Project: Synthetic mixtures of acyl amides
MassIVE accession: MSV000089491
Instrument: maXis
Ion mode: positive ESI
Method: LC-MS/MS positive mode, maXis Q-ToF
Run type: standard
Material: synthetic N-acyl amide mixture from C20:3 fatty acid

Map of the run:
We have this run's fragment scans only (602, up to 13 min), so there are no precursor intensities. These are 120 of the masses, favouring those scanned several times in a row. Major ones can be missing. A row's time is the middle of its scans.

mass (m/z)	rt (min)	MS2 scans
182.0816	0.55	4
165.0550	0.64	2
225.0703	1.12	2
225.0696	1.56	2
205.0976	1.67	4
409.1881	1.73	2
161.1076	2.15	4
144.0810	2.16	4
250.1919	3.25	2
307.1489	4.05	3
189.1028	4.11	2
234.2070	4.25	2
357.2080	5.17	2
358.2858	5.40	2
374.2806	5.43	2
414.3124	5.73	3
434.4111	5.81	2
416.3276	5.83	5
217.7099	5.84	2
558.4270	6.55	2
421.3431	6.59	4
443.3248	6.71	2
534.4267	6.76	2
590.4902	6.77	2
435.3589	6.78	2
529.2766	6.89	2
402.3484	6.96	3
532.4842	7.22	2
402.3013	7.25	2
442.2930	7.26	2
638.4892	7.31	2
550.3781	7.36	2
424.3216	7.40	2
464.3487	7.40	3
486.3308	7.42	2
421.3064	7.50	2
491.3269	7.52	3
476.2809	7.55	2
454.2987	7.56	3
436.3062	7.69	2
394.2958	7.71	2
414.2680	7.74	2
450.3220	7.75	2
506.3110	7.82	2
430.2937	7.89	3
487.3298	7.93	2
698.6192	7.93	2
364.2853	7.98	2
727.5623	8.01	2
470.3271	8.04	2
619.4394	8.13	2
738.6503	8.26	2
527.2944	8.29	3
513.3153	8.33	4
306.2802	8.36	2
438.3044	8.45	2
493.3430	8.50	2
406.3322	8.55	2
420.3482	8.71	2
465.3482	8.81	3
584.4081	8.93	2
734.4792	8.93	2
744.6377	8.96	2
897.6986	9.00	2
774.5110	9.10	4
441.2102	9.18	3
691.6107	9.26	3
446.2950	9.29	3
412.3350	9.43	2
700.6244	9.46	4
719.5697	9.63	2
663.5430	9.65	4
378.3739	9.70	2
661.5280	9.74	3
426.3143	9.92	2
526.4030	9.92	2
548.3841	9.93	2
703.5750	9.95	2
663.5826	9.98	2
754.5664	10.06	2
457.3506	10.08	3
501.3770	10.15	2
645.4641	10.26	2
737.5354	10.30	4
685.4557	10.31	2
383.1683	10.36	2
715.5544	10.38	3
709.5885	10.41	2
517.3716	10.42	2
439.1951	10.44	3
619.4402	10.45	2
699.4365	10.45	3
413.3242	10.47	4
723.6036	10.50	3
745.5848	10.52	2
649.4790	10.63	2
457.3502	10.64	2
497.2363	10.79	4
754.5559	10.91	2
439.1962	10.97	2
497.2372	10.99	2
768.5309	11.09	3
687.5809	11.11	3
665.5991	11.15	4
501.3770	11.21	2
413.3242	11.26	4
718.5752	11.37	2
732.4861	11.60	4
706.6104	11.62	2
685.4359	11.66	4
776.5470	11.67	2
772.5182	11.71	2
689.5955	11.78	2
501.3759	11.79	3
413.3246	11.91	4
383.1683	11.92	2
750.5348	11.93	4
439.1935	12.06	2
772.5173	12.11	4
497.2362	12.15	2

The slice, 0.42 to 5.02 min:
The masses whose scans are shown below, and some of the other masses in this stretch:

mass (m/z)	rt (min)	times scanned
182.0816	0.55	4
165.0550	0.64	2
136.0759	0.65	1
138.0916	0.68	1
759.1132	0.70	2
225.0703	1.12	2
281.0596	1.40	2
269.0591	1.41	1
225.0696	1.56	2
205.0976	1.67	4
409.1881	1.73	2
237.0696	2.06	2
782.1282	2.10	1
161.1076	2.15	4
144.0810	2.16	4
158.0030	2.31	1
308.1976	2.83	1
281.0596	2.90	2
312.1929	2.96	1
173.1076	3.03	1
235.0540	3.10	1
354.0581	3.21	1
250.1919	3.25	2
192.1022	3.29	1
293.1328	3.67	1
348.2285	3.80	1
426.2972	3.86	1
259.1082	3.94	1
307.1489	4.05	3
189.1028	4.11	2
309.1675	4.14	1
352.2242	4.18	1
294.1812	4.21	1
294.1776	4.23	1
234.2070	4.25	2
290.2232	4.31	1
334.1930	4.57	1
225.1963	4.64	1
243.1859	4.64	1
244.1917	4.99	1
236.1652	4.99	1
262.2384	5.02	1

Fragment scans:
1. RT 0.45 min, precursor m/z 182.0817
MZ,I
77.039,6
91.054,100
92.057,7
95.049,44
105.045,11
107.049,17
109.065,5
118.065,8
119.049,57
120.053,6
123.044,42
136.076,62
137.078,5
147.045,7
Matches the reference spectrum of Tyrosine. Formula C9H11NO3, ion [M+H]+, structure NC(Cc1ccc(O)cc1)C(=O)O. (Organic acids and derivatives > Carboxylic acids and derivatives).
Fragment ions: 77.039 C6H5+ phenyl; 91.054 C7H7+ benzyl/tropylium; 95.049 C6H7O+ (*c1ccc(O)cc1); 107.049 C7H7O+ hydroxybenzyl; 109.065 C7H9O+ (*Cc1ccc(O)cc1); 118.065 C8H8N+ (loss of CH2O2 + H2O); 119.049 C8H7O+ (loss of CH5NO2); 123.044 C7H7O2+ (loss of C2H5NO); 136.076 C8H10NO+ tyrosine immonium; 147.045 C9H7O2+ (loss of H2O + NH3)

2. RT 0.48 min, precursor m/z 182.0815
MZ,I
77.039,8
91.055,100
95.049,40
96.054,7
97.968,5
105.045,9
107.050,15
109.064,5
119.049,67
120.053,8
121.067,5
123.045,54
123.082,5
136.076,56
Neutral formula C9H11NO3 ([M+H]+); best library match Tyrosine, SMILES NC(Cc1ccc(O)cc1)C(=O)O. Class: Organic acids and derivatives > Carboxylic acids and derivatives.
Fragment ions: 77.039 C6H5+ phenyl; 91.055 C7H7+ benzyl/tropylium; 95.049 C6H7O+ (*c1ccc(O)cc1); 107.050 C7H7O+ hydroxybenzyl; 119.049 C8H7O+ (loss of CH5NO2); 123.045 C7H7O2+ (loss of C2H5NO); 136.076 C8H10NO+ tyrosine immonium

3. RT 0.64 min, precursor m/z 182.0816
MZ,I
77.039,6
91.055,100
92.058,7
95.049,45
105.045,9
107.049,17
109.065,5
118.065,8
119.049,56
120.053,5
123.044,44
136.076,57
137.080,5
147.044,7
[M+H]+, C9H11NO3, NC(Cc1ccc(O)cc1)C(=O)O, Tyrosine [level 2]. Compound class: Carboxylic acids and derivatives.
Fragment ions: 77.039 C6H5+ phenyl; 91.055 C7H7+ benzyl/tropylium; 95.049 C6H7O+ (*c1ccc(O)cc1); 107.049 C7H7O+ hydroxybenzyl; 109.065 C7H9O+ (*Cc1ccc(O)cc1); 118.065 C8H8N+ (loss of CH2O2 + H2O); 119.049 C8H7O+ (loss of CH5NO2); 123.044 C7H7O2+ (loss of C2H5NO); 136.076 C8H10NO+ tyrosine immonium; 147.044 C9H7O2+ (loss of H2O + NH3)

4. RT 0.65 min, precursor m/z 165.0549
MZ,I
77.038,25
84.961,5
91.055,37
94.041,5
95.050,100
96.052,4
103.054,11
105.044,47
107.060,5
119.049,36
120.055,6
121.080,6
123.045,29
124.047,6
The ion is C9H9O3+.
Fragment ions: 77.038 C6H5+ (loss of C3H4O3); 91.055 C7H7+ (loss of C2H2O3); 95.050 C6H7O+ (loss of C3H2O2); 103.054 C8H7+ (loss of CH2O3); 119.049 C8H7O+ (loss of CH2O2); 123.045 C7H7O2+ (loss of C2H2O)

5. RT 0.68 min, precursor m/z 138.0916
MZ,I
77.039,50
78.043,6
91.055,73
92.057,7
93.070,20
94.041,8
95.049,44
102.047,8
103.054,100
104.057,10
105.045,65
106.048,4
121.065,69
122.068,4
Tentative: Tyramine (C8H11NO, [M+H]+), NCCc1ccc(O)cc1, or a close isomer. The isomer m-Tyramine (NCCc1cccc(O)c1) fits about as well. (Benzene and substituted derivatives).
Fragment ions: 77.039 C6H5+ (loss of C2H7NO); 91.055 C7H7+ (loss of CH5NO); 93.070 C7H9+ (loss of CH3NO); 95.049 C6H7O+ (loss of C2H5N); 103.054 C8H7+ (loss of H2O + NH3); 121.065 C8H9O+ (loss of NH3)

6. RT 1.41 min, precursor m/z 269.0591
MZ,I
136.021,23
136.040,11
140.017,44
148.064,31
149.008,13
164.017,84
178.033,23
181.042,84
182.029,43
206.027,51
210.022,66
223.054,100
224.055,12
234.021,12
C11H13N2O4S+; most likely C11H12N2O4S as [M+H]+. No structure assigned. Class: Benzothiazines.
Fragment ions: 136.021 C7H6NS+ (loss of C4H7NO4); 136.040 C7H6NO2+ (loss of C4H7NO2S); 140.017 C6H6NOS+ (loss of C5H7NO3); 148.064 C8H8N2O+•; 164.017 C8H6NOS+ (loss of C3H7NO3); 178.033 C9H8NOS+ (loss of C2H5NO3); 181.042 C8H9N2OS+ (loss of C3H4O3); 206.027 C10H8NO2S+ (loss of CH5NO2); 210.022 C9H8NO3S+ (loss of C2H5NO); 223.054 C10H11N2O2S+ (loss of CH2O2)
Possible structures for C11H12N2O4S [M+H]+ (probability): NC(Cc1cc(O)c2c(c1)SCC(=O)N2)C(=O)O, p=0.47; NC(Cc1ccc(O)c2c1SCC(=O)N2)C(=O)O, p=0.21; something else, p=0.32

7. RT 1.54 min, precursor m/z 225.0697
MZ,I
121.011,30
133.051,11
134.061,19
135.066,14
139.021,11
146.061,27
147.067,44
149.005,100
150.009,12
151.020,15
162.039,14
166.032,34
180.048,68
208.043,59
C10H13N2O2S+; most likely C10H12N2O2S as [M+H]+. No structure assigned.
Fragment ions: 121.011 C7H5S+ (loss of C3H8N2O2); 134.061 C8H8NO+ (loss of C2H5NOS); 139.021 C7H7OS+ (loss of C3H6N2O); 146.061 C9H8NO+ (loss of CH5NOS); 147.067 C9H9NO+•; 149.005 C8H5OS+ (loss of C2H8N2O); 166.032 C8H8NOS+ (loss of C2H5NO); 180.048 C9H10NOS+ (loss of CH3NO); 208.043 C10H10NO2S+ (loss of NH3)
Possible structures for C10H12N2O2S [M+H]+ (probability): NCCc1cc(O)c2c(c1)SCC(=O)N2 (in silico), p=0.06; NCCc1cc(O)c2c(c1)SC(=O)CN2 (in silico), p=0.04; NCCc1ccc(O)c2c1SC(C=O)N2, p=0.03; NCCc1ccc(O)c2c1SCC(=O)N2 (in silico), p=0.03; something else, p=0.84

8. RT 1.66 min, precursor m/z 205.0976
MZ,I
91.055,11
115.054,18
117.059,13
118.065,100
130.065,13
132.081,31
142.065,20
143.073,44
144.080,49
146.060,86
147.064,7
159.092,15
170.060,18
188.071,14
Putatively Tryptophan (C11H12N2O2, [M+H]+): NC(Cc1c[nH]c2ccccc12)C(=O)O. Compound class: Organoheterocyclic compounds / Indoles and derivatives.
Fragment ions: 91.055 C7H7+ (loss of C4H6N2O2); 115.054 C9H7+ (loss of C2H6N2O2); 118.065 C8H8N+ (*c1c[nH]c2ccccc12); 130.065 C9H8N+ indolylmethyl (quinolinium); 132.081 C9H10N+ (*Cc1c[nH]c2ccccc12); 142.065 C10H8N+ (loss of CH5NO2); 143.073 C10H9N+•; 146.060 C9H8NO+ (loss of C2H5NO); 159.092 C10H11N2+ tryptophan immonium; 170.060 C11H8NO+ (loss of H2O + NH3); 188.071 C11H10NO2+ (loss of NH3)

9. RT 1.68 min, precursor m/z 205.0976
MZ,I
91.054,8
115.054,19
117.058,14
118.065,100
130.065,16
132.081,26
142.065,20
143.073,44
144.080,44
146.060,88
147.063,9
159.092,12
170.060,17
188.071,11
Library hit: Tryptophan; C11H12N2O2; [M+H]+; NC(Cc1c[nH]c2ccccc12)C(=O)O. Belongs to Organoheterocyclic compounds / Indoles and derivatives.
Fragment ions: 91.054 C7H7+ (loss of C4H6N2O2); 115.054 C9H7+ (loss of C2H6N2O2); 117.058 C8H7N+•; 118.065 C8H8N+ (*c1c[nH]c2ccccc12); 130.065 C9H8N+ indolylmethyl (quinolinium); 132.081 C9H10N+ (*Cc1c[nH]c2ccccc12); 142.065 C10H8N+ (loss of CH5NO2); 143.073 C10H9N+•; 146.060 C9H8NO+ (loss of C2H5NO); 159.092 C10H11N2+ tryptophan immonium; 170.060 C11H8NO+ (loss of H2O + NH3); 188.071 C11H10NO2+ (loss of NH3)

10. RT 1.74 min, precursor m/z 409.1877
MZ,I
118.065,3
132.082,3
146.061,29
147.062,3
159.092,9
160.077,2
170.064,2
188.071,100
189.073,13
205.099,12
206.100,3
The ion is C22H25N4O4+. Class: Indoles and derivatives.
Fragment ions: 146.061 C9H8NO+; 159.092 C10H11N2+; 188.071 C11H10NO2+

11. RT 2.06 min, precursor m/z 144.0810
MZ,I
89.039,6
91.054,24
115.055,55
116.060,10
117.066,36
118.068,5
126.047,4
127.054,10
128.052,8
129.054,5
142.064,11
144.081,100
The ion is C10H10N+. Class: Indoles and derivatives.
Fragment ions: 89.039 C7H5+ (loss of C3H5N); 91.054 C7H7+ (loss of C3H3N); 115.055 C9H7+ (loss of CH3N); 127.054 C10H7+ (loss of NH3)

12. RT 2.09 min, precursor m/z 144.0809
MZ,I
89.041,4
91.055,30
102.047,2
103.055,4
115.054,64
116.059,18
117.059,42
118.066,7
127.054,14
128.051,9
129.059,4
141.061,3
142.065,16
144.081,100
The ion is C10H10N+. Class: Indoles and derivatives.
Fragment ions: 91.055 C7H7+ (loss of C3H3N); 103.055 C8H7+ (loss of C2H3N); 115.054 C9H7+ (loss of CH3N); 118.066 C8H8N+ (loss of C2H2); 127.054 C10H7+ (loss of NH3)

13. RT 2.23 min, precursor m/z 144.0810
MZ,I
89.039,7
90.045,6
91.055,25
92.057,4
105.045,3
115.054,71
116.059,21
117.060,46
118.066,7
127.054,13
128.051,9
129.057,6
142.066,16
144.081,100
The ion is C10H10N+. Class: Indoles and derivatives.
Fragment ions: 89.039 C7H5+ (loss of C3H5N); 91.055 C7H7+ (loss of C3H3N); 115.054 C9H7+ (loss of CH3N); 127.054 C10H7+ (loss of NH3)

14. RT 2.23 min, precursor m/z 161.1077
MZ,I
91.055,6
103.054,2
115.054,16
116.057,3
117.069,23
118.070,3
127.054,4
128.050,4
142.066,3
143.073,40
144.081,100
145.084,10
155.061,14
[M+H]+ of C10H12N2, probably Tryptamine, NCCc1c[nH]c2ccccc12. Class: Indoles and derivatives.
Fragment ions: 91.055 C7H7+ (loss of C3H6N2); 115.054 C9H7+ (loss of CH6N2); 143.073 C10H9N+•
Possible structures for C10H12N2 [M+H]+ (probability): Tryptamine, NCCc1c[nH]c2ccccc12, p=0.83; something else, p=0.17

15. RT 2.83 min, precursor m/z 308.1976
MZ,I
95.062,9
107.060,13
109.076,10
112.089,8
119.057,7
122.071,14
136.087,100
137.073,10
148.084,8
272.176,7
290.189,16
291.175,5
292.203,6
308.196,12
Ion formula probably C16H26N3O3+.
Fragment ions: 107.060 C6H7N2+; 109.076 C6H9N2+ (loss of C10H17NO3); 122.071 C6H8N3+ (loss of C10H18O3); 136.087 C7H10N3+ (loss of C9H16O3); 272.176 C16H22N3O+ (loss of 2 H2O); 308.196 precursor

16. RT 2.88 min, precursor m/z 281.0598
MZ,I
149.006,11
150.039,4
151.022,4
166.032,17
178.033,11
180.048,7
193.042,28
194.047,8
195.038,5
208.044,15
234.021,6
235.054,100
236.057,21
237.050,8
C12H13N2O4S+; most likely C12H12N2O4S as [M+H]+. No structure assigned.
Fragment ions: 149.006 C8H5OS+ (loss of C4H8N2O3); 166.032 C8H8NOS+ (loss of C4H5NO3); 178.033 C9H8NOS+ (loss of C3H5NO3); 180.048 C9H10NOS+ (loss of C3H3NO3); 234.021 C11H8NO3S+ (loss of CH5NO); 235.054 C11H11N2O2S+ (loss of CH2O2)

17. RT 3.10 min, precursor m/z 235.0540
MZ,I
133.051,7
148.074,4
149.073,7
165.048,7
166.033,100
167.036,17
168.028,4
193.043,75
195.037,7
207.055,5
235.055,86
Ion formula probably C11H11N2O2S+. The call may need more than this one scan.

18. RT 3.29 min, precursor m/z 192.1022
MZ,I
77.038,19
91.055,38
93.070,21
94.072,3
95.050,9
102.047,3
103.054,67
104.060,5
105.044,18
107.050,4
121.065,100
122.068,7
The ion is C11H14NO2+.
Fragment ions: 77.038 C6H5+ (loss of C5H9NO2); 91.055 C7H7+ (loss of C4H7NO2); 93.070 C7H9+ (loss of C4H5NO2); 95.050 C6H7O+ (loss of C5H7NO); 103.054 C8H7+ (loss of C3H7NO2); 121.065 C8H9O+ (loss of C3H5NO)

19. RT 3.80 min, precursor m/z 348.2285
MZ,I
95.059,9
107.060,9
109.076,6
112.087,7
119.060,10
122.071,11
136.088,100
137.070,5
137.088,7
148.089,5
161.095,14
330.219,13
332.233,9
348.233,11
C19H30N3O3+; most likely C19H29N3O3 as [M+H]+. No structure assigned.
Fragment ions: 107.060 C6H7N2+; 109.076 C6H9N2+; 112.087 C5H10N3+; 119.060 C7H7N2+; 122.071 C6H8N3+; 136.088 C7H10N3+; 161.095 C9H11N3+•; 330.219 C19H28N3O2+ (loss of H2O)

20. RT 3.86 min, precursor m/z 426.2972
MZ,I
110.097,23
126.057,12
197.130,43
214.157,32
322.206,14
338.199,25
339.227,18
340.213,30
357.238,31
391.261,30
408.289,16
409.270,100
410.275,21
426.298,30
Ion formula probably C22H40N3O5+.
Fragment ions: 110.097 C7H12N+; 339.227 C18H31N2O4+ (loss of C4H9NO); 340.213 C18H30NO5+ (loss of C4H10N2); 357.238 C18H33N2O5+ (loss of C4H7N); 391.261 C22H35N2O4+ (loss of H2O + NH3); 409.270 C22H37N2O5+ (loss of NH3); 426.298 precursor

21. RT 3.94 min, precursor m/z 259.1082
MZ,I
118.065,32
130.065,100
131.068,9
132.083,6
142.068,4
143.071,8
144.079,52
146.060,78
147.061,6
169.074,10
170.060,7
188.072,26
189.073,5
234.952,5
C14H15N2O3+; most likely C14H14N2O3 as [M+H]+. No structure assigned.
Fragment ions: 118.065 C8H8N+ (loss of C6H7NO3); 130.065 C9H8N+ (loss of C5H7NO3); 143.071 C7H11O3+ (loss of C7H4N2); 146.060 C9H8NO+ (loss of C5H7NO2); 169.074 C8H11NO3+•; 170.060 C11H8NO+ (loss of C3H7NO2)

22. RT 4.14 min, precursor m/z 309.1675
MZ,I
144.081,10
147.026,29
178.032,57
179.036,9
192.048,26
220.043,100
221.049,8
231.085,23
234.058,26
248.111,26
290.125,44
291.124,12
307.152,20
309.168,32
No confident match or formula.

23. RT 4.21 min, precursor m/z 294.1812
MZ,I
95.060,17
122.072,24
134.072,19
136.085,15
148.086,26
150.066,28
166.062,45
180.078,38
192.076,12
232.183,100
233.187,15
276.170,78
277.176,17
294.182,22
Ion formula probably C15H24N3O3+.

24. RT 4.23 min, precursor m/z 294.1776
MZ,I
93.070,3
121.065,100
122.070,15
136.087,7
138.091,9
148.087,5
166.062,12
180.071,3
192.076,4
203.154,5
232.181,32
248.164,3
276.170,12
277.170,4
Fragments with one fitting formula: 138.091 C8H12NO+.

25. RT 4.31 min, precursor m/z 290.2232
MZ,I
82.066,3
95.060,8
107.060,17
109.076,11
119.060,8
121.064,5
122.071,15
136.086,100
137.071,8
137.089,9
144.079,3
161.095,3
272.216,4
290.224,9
Ion formula probably C17H28N3O+.
Fragment ions: 95.060 C5H7N2+ (loss of C12H21NO); 107.060 C6H7N2+ (loss of C11H21NO); 109.076 C6H9N2+ (loss of C11H19NO); 119.060 C7H7N2+ (loss of C10H21NO); 121.064 C8H9O+ (loss of C9H19N3); 122.071 C6H8N3+ (loss of C11H20O); 136.086 C7H10N3+ (loss of C10H18O); 137.071 C7H9N2O+ (loss of C10H19N); 290.224 precursor

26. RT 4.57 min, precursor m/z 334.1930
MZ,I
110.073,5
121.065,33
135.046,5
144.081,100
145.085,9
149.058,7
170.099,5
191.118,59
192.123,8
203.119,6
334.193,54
Ion formula probably C21H24N3O+.
Fragment ions: 121.065 C8H9O+; 191.118 C11H15N2O+ (loss of C10H9N); 334.193 precursor

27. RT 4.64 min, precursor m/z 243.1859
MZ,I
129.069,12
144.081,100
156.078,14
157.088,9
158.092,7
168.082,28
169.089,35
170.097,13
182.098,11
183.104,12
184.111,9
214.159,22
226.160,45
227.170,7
C16H23N2+; most likely C16H22N2 as [M+H]+. No structure assigned.
Fragment ions: 129.069 C10H9+ (loss of C6H14N2); 169.089 C12H11N+•; 170.097 C12H12N+ (loss of C4H11N); 183.104 C13H13N+•; 214.159 C15H20N+ (loss of CH3N)
Possible structures for C16H22N2 [M+H]+ (probability): 1-pentyl-2,3,4,9-tetrahydro-1H-pyrido[3,4-b]indole, CCCCCC1NCCc2c1[nH]c1ccccc21, p=0.14; CCCCC1(C)NCCc2c1[nH]c1ccccc21 (in silico), p=0.05; something else, p=0.81

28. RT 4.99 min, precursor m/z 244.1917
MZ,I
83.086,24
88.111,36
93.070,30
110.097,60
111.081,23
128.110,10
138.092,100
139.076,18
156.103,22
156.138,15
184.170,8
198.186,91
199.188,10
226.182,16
The ion is C13H26NO3+.
Fragment ions: 83.086 C6H11+ (loss of C7H15NO3); 88.111 C5H14N+ (loss of C8H12O3); 93.070 C7H9+; 110.097 C7H12N+ (loss of C6H14O3); 111.081 C7H11O+ (loss of C6H15NO2); 156.138 C9H18NO+ (loss of C4H8O2); 184.170 C11H22NO+ (loss of C2H4O2); 198.186 C12H24NO+ (loss of CH2O2)

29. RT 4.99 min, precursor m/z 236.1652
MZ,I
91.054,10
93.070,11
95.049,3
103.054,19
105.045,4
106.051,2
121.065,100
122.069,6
The ion is C14H22NO2+. Class: Phenols.
Fragment ions: 91.054 C7H7+ (loss of C7H15NO2); 93.070 C7H9+ (loss of C7H13NO2); 103.054 C8H7+ (loss of C6H15NO2); 121.065 C8H9O+ (loss of C6H13NO)

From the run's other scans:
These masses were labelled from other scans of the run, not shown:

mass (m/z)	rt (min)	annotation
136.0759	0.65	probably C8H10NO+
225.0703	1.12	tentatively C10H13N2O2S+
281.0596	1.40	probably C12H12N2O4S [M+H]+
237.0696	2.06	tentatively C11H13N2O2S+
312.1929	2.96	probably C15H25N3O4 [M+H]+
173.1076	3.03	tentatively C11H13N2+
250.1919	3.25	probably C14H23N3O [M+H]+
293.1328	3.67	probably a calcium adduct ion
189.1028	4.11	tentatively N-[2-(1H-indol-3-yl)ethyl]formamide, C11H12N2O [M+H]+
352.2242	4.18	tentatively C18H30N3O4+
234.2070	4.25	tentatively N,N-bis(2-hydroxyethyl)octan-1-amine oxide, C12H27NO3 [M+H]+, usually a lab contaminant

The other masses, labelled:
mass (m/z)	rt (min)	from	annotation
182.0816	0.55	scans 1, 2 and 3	putatively Tyrosine, C9H11NO3 [M+H]+
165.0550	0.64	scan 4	C9H9O3+
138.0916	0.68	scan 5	tentatively Tyramine or an isomer, C8H11NO [M+H]+
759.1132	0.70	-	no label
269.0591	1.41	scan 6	probably C11H12N2O4S [M+H]+
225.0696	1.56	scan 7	probably C10H12N2O2S [M+H]+
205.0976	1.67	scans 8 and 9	putatively Tryptophan, C11H12N2O2 [M+H]+
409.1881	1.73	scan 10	C22H25N4O4+
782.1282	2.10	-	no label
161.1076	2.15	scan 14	likely Tryptamine, C10H12N2 [M+H]+
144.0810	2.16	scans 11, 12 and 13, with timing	probably [M+H-NH3]+ of the molecule that gives 161.1076 (likely Tryptamine)
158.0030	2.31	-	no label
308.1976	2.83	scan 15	tentatively C16H26N3O3+
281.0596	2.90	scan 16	probably C12H12N2O4S [M+H]+
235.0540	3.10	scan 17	tentatively C11H11N2O2S+
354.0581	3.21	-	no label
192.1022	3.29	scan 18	C11H14NO2+
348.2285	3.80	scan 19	probably C19H29N3O3 [M+H]+
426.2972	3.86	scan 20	tentatively C22H40N3O5+
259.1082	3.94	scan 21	probably C14H14N2O3 [M+H]+
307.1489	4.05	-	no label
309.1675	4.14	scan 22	no label
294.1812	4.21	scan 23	tentatively C15H24N3O3+
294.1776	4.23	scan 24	no label
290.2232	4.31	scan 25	tentatively C17H28N3O+
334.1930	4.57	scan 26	tentatively C21H24N3O+
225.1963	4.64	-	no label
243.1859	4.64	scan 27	probably C16H22N2 [M+H]+
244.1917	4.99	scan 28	C13H26NO3+
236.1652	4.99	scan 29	C14H22NO2+
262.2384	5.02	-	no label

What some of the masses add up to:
- At 2.15 min, 2 masses probably come from one molecule, likely Tryptamine (C10H12N2): 161.1076 [M+H]+ and 144.0810 [M+H-NH3]+.